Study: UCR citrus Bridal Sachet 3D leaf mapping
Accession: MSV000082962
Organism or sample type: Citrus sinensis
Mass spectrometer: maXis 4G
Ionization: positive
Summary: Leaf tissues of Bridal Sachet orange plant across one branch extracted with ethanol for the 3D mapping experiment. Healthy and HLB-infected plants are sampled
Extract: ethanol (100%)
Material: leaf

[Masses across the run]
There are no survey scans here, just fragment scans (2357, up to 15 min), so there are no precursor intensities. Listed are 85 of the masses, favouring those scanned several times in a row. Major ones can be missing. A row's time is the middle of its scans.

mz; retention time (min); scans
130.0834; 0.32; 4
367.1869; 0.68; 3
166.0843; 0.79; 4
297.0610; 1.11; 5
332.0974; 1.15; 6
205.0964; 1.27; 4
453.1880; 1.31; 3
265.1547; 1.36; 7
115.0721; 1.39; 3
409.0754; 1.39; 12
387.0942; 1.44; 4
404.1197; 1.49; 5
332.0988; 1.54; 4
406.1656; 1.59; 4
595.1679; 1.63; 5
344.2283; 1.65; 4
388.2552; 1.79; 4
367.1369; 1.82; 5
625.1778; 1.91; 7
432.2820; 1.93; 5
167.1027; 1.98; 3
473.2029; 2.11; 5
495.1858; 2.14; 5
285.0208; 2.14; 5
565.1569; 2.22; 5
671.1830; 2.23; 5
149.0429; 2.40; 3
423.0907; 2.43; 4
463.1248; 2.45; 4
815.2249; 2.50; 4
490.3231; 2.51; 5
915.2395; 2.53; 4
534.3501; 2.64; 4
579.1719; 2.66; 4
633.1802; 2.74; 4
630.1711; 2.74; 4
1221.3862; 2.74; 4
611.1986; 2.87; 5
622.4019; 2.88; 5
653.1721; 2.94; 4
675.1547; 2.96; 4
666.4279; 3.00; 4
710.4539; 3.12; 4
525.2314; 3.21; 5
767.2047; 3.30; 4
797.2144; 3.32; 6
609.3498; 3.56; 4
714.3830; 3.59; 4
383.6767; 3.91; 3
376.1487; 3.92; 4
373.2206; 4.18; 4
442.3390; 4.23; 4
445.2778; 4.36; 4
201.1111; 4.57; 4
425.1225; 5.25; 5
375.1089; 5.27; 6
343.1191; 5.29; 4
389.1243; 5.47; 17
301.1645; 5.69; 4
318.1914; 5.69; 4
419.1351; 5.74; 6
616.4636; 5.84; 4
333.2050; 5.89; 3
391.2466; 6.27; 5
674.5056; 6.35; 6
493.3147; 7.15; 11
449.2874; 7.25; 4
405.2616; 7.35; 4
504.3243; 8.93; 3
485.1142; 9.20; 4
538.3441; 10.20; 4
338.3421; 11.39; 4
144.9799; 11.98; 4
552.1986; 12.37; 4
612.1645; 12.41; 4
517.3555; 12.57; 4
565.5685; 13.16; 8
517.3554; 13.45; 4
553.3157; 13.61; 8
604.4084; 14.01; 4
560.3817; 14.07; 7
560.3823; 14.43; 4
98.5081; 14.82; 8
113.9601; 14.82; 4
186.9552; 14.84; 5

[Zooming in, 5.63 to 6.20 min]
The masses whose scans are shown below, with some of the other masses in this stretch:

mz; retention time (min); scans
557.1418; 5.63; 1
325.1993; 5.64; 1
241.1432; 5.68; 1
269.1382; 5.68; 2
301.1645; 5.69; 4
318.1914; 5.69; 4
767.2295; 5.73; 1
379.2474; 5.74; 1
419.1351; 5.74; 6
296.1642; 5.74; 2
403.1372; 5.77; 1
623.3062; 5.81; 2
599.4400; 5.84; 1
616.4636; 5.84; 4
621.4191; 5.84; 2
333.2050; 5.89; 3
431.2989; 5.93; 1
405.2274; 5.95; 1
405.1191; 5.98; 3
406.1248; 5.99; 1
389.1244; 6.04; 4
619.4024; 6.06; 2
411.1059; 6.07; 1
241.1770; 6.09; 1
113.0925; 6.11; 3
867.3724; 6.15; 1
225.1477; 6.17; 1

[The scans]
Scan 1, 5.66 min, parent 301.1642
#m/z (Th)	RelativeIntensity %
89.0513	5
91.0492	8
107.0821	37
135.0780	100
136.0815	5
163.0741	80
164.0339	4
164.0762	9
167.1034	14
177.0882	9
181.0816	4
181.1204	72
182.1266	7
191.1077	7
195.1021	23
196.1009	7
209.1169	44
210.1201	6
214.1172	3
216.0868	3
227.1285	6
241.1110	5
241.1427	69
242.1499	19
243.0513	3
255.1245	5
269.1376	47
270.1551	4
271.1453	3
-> C15H25O6+; most likely C15H24O6 as [M+H]+. No structure assigned.
Assigned peaks: 163.0741: C10H11O2+ | 181.1204: C11H17O2+ loss of C4H8O4 | 191.1077: C12H15O2+ | 195.1021: C11H15O3+ loss of C4H10O3 | 209.1169: C12H17O3+ loss of C3H8O3 | 227.1285: C12H19O4+ loss of C3H6O2 | 241.1427: C13H21O4+ loss of C2H4O2 | 269.1376: C14H21O5+ loss of CH4O

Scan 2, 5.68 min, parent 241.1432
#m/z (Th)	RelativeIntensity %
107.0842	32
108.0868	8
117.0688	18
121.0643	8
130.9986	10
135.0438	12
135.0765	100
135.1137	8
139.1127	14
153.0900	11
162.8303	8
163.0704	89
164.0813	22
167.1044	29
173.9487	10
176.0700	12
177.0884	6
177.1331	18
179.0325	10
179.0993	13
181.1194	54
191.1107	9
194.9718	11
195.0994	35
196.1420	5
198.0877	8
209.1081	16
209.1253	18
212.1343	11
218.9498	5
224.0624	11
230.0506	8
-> Best ion formula, uncertain: C13H21O4+. Some main peaks are unassigned, so the spectrum may be mixed.

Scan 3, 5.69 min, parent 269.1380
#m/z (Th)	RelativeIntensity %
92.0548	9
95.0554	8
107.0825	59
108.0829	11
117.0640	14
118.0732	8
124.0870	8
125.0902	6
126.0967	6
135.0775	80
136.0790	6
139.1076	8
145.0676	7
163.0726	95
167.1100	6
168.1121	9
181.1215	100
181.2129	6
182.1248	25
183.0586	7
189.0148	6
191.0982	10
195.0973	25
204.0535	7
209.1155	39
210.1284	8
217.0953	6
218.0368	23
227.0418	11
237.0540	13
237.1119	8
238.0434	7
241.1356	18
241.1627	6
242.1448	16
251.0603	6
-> Ion formula C14H21O5+; adduct and structure open. This scan alone may not settle the call. Some main peaks are unassigned, so the spectrum may be mixed.

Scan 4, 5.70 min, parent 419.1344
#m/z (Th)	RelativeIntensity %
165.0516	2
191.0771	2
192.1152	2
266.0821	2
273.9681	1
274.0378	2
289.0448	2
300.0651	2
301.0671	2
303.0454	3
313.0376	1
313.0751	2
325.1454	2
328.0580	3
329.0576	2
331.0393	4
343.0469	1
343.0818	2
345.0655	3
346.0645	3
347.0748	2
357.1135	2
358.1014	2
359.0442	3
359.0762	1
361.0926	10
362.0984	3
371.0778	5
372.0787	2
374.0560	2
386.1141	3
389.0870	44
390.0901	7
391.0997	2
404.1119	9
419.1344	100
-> [M+H]+ of C21H22O9; a weak lead is 7-Hydroxy-3,3',4',5,6,8-hexamethoxyflavone, COc1ccc(-c2oc3c(OC)c(O)c(OC)c(OC)c3c(=O)c2OC)cc1OC or something close to it. Class: Flavonoids.
Assigned peaks: 301.0671: C16H13O6+ loss of C5H10O3 | 343.0818: C18H15O7+ loss of C3H8O2 | 347.0748: C17H15O8+ loss of C4H8O | 361.0926: C18H17O8+ loss of C3H6O | 371.0778: C19H15O8+ | 389.0870: C19H17O9+ loss of C2H6 | 419.1344: C21H23O9+ (precursor)

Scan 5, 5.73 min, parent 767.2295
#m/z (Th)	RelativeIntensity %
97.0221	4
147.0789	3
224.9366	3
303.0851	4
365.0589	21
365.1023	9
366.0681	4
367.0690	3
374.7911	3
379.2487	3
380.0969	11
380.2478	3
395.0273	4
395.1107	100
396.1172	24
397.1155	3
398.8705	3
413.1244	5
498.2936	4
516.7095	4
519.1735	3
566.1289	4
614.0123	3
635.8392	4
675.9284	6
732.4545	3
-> Ion formula C40H40NaO14+; adduct and structure open. This scan alone may not settle the call.

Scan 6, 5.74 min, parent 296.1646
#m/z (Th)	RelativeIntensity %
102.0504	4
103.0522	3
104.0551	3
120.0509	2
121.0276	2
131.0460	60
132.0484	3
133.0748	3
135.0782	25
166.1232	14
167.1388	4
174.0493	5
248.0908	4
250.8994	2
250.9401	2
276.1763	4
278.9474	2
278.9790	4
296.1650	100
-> Best ion formula, uncertain: C19H22NO2+. This scan alone may not settle the call.

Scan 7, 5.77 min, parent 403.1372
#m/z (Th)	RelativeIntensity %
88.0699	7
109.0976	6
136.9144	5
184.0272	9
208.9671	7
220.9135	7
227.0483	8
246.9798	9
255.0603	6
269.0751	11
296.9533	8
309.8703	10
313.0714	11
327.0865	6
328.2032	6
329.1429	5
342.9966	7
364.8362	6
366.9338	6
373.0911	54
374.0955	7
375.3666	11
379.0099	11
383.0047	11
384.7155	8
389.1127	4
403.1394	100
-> Best ion formula, uncertain: C21H23O8+. This scan alone may not settle the call.

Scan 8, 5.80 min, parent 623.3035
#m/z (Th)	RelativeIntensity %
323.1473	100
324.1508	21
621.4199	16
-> Best ion formula, uncertain: C30H48NaO12+.

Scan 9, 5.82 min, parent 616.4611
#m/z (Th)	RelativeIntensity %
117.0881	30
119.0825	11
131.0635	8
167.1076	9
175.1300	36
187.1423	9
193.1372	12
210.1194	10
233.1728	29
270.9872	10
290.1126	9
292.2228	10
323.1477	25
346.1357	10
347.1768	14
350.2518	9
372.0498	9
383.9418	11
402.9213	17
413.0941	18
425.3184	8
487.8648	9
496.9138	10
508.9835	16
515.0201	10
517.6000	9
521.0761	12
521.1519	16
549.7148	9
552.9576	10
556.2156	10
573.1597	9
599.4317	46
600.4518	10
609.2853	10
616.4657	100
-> Best ion formula, uncertain: C30H66NO11+. This scan alone may not settle the call.

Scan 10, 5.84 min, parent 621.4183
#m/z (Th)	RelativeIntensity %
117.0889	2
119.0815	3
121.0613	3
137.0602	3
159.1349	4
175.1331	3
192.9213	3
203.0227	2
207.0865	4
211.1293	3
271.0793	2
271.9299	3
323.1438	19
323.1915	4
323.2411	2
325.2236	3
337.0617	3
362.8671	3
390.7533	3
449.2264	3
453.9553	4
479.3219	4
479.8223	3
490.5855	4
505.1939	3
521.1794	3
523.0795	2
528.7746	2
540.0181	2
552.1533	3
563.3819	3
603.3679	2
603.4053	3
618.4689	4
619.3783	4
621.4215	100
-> Ion formula C30H62NaO11+; adduct and structure open. Another ion of the same compound would help confirm this.

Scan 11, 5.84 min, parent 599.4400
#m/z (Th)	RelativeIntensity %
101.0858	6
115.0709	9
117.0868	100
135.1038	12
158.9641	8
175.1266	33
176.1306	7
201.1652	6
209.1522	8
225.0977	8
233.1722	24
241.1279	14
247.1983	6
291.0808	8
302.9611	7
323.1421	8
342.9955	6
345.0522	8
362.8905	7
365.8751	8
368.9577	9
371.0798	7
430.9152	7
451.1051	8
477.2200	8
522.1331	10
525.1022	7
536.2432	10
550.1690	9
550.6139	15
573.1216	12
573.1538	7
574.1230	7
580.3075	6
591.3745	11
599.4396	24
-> Ion formula C30H63O11+; adduct and structure open. This scan alone may not settle the call. Some main peaks are unassigned, so the spectrum may be mixed.

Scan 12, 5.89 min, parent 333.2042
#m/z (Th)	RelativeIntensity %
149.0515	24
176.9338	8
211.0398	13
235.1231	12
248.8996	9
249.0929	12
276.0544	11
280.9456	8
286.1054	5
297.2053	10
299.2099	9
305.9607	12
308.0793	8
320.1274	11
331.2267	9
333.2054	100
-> Best ion formula, uncertain: C20H29O4+. This scan alone may not settle the call.

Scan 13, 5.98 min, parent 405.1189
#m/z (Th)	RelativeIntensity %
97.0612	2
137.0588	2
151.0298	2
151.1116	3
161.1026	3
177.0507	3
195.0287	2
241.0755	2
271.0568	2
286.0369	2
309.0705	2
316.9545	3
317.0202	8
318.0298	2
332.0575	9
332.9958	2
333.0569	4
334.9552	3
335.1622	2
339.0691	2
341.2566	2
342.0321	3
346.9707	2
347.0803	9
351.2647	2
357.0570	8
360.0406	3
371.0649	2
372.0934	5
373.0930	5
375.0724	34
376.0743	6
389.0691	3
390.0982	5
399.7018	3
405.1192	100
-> C20H21O9+; most likely C20H20O9 as [M+H]+. No structure assigned. Class: Flavonoids.
Assigned peaks: 137.0588: C8H9O2+ | 151.1116: C10H15O+ | 195.0287: C9H7O5+ | 271.0568: C15H11O5+ loss of C5H10O4 | 333.0569: C16H13O8+ loss of C4H8O | 339.0691: C15H15O9+ loss of C5H6 | 357.0570: C18H13O8+ | 373.0930: C19H17O8+ loss of CH4O | 375.0724: C18H15O9+ loss of C2H6 | 405.1192: C20H21O9+ (precursor)
Ranked candidates for C20H20O9 [M+H]+: 5,4'-Dihydroxy-3,6,7,8,3'-pentamethoxyflavone, COc1cc(-c2oc3c(OC)c(OC)c(OC)c(O)c3c(=O)c2OC)ccc1O (0.03) | Gardenin C, COc1cc(-c2cc(=O)c3c(O)c(OC)c(OC)c(OC)c3o2)cc(O)c1OC (0.03) | 5,3'-dihydroxy-3,6,7,8,4'-pentamethoxyflavone, COc1ccc(-c2oc3c(OC)c(OC)c(OC)c(O)c3c(=O)c2OC)cc1O (0.03) | COc1cc(-c2oc3c(OC)c(OC)c(O)c(OC)c3c(=O)c2OC)ccc1O (0.03) | other (0.88)

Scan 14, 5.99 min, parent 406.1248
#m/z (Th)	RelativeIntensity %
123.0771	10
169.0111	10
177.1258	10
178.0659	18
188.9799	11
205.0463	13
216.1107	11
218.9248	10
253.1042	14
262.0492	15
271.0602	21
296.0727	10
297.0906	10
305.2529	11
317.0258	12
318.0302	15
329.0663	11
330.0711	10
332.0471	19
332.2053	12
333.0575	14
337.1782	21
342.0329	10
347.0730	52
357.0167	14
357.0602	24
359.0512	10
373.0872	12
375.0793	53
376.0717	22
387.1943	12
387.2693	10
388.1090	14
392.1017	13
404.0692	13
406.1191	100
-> Best ion formula, uncertain: C20H21O9+. The selected precursor is its M+1 isotope peak.

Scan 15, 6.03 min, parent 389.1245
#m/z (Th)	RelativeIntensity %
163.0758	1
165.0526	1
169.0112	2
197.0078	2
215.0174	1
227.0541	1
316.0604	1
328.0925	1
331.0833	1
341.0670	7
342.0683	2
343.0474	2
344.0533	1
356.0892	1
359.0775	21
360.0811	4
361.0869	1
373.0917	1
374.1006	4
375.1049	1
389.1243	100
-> C20H20O8, seen as [M+H]+. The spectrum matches 5-Demethylnobiletin, COc1ccc(-c2cc(=O)c3c(O)c(OC)c(OC)c(OC)c3o2)cc1OC (MSI level 2). Isomers are not excluded. Class: Flavonoids.
Assigned peaks: 163.0758: C10H11O2+ | 165.0526: C9H9O3+ | 169.0112: C7H5O5+ | 197.0078: C8H5O6+ loss of C12H16O2 | 215.0174: C8H7O7+ loss of C12H14O | 227.0541: C10H11O6+ loss of C10H10O2 | 341.0670: C18H13O7+ | 359.0775: C18H15O8+ loss of C2H6 | 373.0917: C19H17O8+ loss of CH4 | 389.1243: C20H21O8+ (precursor)

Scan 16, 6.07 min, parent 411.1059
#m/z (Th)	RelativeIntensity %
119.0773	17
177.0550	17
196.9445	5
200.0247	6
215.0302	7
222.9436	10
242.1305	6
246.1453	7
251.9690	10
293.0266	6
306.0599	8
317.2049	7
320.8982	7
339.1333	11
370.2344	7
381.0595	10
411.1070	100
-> Elutes with scan 15, and the two masses fit one molecule, C20H20O8, as [M+H]+ there and [M+Na]+ here. The ion is then C20H20NaO8+.

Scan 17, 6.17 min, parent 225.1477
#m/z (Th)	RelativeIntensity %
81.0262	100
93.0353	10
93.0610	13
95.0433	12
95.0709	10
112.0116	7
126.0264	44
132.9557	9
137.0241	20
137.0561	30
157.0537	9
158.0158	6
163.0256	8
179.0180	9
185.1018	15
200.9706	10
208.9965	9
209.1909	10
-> Best ion formula, uncertain: C11H22NaO3+. Another ion of the same compound would help confirm this. Some main peaks are unassigned, so the spectrum may be mixed.

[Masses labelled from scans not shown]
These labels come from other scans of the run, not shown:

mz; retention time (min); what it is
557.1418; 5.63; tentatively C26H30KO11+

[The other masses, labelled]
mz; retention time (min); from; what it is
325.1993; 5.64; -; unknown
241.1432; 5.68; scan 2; tentatively C13H21O4+ (the spectrum may be mixed)
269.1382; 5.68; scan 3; probably C14H21O5+ (the spectrum may be mixed)
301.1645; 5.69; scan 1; probably C15H24O6 [M+H]+
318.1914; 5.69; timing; probably [M+NH4]+ of the molecule that gives 301.1645 (C15H24O6)
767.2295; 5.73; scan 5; probably C40H40NaO14+
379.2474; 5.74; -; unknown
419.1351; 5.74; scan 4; tentatively 7-Hydroxy-3,3',4',5,6,8-hexamethoxyflavone or an isomer, C21H22O9 [M+H]+
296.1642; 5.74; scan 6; tentatively C19H22NO2+
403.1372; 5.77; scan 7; tentatively C21H23O8+
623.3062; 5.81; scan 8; tentatively C30H48NaO12+
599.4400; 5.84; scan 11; probably C30H63O11+ (the spectrum may be mixed)
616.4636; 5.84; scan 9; tentatively C30H66NO11+
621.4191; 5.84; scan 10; probably C30H62NaO11+
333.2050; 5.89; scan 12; tentatively C20H29O4+
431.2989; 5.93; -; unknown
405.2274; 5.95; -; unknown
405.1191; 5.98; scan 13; probably C20H20O9 [M+H]+
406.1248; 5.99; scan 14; perhaps an isotope peak of C20H21O9+
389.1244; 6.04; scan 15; putatively 5-Demethylnobiletin, C20H20O8 [M+H]+
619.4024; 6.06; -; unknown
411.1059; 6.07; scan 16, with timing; probably [M+Na]+ of the molecule that gives 389.1244 (putatively 5-Demethylnobiletin)
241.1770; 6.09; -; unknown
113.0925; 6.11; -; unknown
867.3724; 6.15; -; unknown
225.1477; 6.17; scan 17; tentatively C11H22NaO3+ (the spectrum may be mixed)

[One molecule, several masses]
- At 5.69 min, 2 masses probably come from one molecule, C15H24O6: 301.1645 [M+H]+ and 318.1914 [M+NH4]+.
- At 6.04 min, 2 masses probably come from one molecule, putatively 5-Demethylnobiletin (C20H20O8): 389.1244 [M+H]+ and 411.1059 [M+Na]+.